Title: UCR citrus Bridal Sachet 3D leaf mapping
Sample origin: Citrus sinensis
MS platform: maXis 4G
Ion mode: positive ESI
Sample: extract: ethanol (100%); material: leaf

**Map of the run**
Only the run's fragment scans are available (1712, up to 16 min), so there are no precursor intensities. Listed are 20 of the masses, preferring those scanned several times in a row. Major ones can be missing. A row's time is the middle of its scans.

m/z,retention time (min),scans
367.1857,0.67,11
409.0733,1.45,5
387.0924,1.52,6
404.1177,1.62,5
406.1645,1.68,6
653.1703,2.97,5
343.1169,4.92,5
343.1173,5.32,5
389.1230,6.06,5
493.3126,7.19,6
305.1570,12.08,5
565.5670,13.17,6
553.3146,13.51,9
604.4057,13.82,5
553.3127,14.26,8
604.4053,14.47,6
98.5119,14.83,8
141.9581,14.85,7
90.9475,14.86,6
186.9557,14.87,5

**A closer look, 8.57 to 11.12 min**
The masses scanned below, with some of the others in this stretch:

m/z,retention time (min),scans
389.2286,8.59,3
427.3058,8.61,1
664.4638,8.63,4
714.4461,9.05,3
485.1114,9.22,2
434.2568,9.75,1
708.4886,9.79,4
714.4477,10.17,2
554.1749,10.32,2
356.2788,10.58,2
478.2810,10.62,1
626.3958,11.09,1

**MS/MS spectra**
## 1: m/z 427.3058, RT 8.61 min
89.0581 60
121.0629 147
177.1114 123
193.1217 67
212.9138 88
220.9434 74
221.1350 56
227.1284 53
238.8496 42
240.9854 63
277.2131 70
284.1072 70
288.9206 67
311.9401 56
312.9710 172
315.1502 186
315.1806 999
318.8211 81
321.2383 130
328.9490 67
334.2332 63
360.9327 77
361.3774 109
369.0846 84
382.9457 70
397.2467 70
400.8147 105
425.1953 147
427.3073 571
Composition C24H43O6+; not identified further. This ion alone may not settle the call. Estimated probability 0.95.
Annotated peaks: 427.3073 C24H43O6+ (precursor); 321.2383 C20H33O3+; 315.1806 C16H27O6+; 277.2131 C18H29O2+; 227.1284 C12H19O4+; 193.1217 C12H17O2+; 121.0629 C8H9O+

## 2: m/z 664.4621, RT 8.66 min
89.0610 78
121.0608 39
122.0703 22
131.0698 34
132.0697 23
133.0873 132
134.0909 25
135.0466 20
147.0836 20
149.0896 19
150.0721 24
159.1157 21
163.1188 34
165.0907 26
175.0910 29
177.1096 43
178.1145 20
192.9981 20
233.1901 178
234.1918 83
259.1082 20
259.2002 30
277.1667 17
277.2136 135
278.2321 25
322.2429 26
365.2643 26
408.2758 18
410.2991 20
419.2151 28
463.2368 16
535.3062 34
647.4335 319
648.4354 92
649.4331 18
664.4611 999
Composition C34H66NO11+; not identified further. Estimated probability 0.99. Likely class: Benzene and substituted derivatives.
Annotated peaks: 664.4611 C34H66NO11+ (precursor); 647.4335 C34H63O11+ (NH3 lost); 535.3062 C26H47O11+; 365.2643 C22H37O4+; 278.2321 C14H32NO4+; 277.2136 C18H29O2+; 259.1082 C19H15O+; 192.9981 C5H5O8+; 165.0907 C10H13O2+; 159.1157 C12H15+; 131.0698 C6H11O3+

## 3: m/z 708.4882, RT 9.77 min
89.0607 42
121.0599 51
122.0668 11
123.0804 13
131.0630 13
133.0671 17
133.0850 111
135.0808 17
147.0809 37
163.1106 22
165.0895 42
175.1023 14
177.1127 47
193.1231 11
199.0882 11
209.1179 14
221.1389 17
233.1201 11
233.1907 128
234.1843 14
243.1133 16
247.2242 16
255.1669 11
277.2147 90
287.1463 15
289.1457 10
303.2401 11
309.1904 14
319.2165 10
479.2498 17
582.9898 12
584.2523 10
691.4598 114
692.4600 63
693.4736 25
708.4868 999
Composition C36H70NO12+; not identified further. Estimated probability 0.98.
Annotated peaks: 708.4868 C36H70NO12+ (precursor); 692.4600 C35H66NO12+ (CH4 lost); 691.4598 C36H67O12+ (NH3 lost); 479.2498 C22H39O11+; 309.1904 C14H29O7+; 287.1463 C14H23O6+; 277.2147 C18H29O2+; 247.2242 C14H31O3+; 234.1843 C15H24NO+; 221.1389 C10H21O5+; 209.1179 C12H17O3+; 193.1231 C12H17O2+; 177.1127 C8H17O4+; 165.0895 C10H13O2+; 163.1106 C11H15O+; 147.0809 C10H11O+; 135.0808 C9H11O+; 133.0850 C6H13O3+; 123.0804 C8H11O+; 89.0607 C4H9O2+

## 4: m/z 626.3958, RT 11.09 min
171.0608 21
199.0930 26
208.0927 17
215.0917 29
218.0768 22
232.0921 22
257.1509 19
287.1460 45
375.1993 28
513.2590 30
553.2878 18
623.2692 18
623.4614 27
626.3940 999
Likely siloxane background ion. This scan alone may not settle the call. Estimated probability 0.93.

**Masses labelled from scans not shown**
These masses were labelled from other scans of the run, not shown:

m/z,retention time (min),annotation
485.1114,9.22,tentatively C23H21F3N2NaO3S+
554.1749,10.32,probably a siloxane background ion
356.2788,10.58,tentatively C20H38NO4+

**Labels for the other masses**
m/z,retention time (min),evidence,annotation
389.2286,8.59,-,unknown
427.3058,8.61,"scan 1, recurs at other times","probably C24H43O6+ (perhaps background, or a peak's tail)"
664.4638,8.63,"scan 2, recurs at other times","C34H66NO11+ (perhaps background, or a peak's tail)"
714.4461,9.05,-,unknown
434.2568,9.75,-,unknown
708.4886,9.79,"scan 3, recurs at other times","C36H70NO12+ (perhaps background, or a peak's tail)"
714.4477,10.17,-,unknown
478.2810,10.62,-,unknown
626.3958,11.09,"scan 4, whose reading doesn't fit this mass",unknown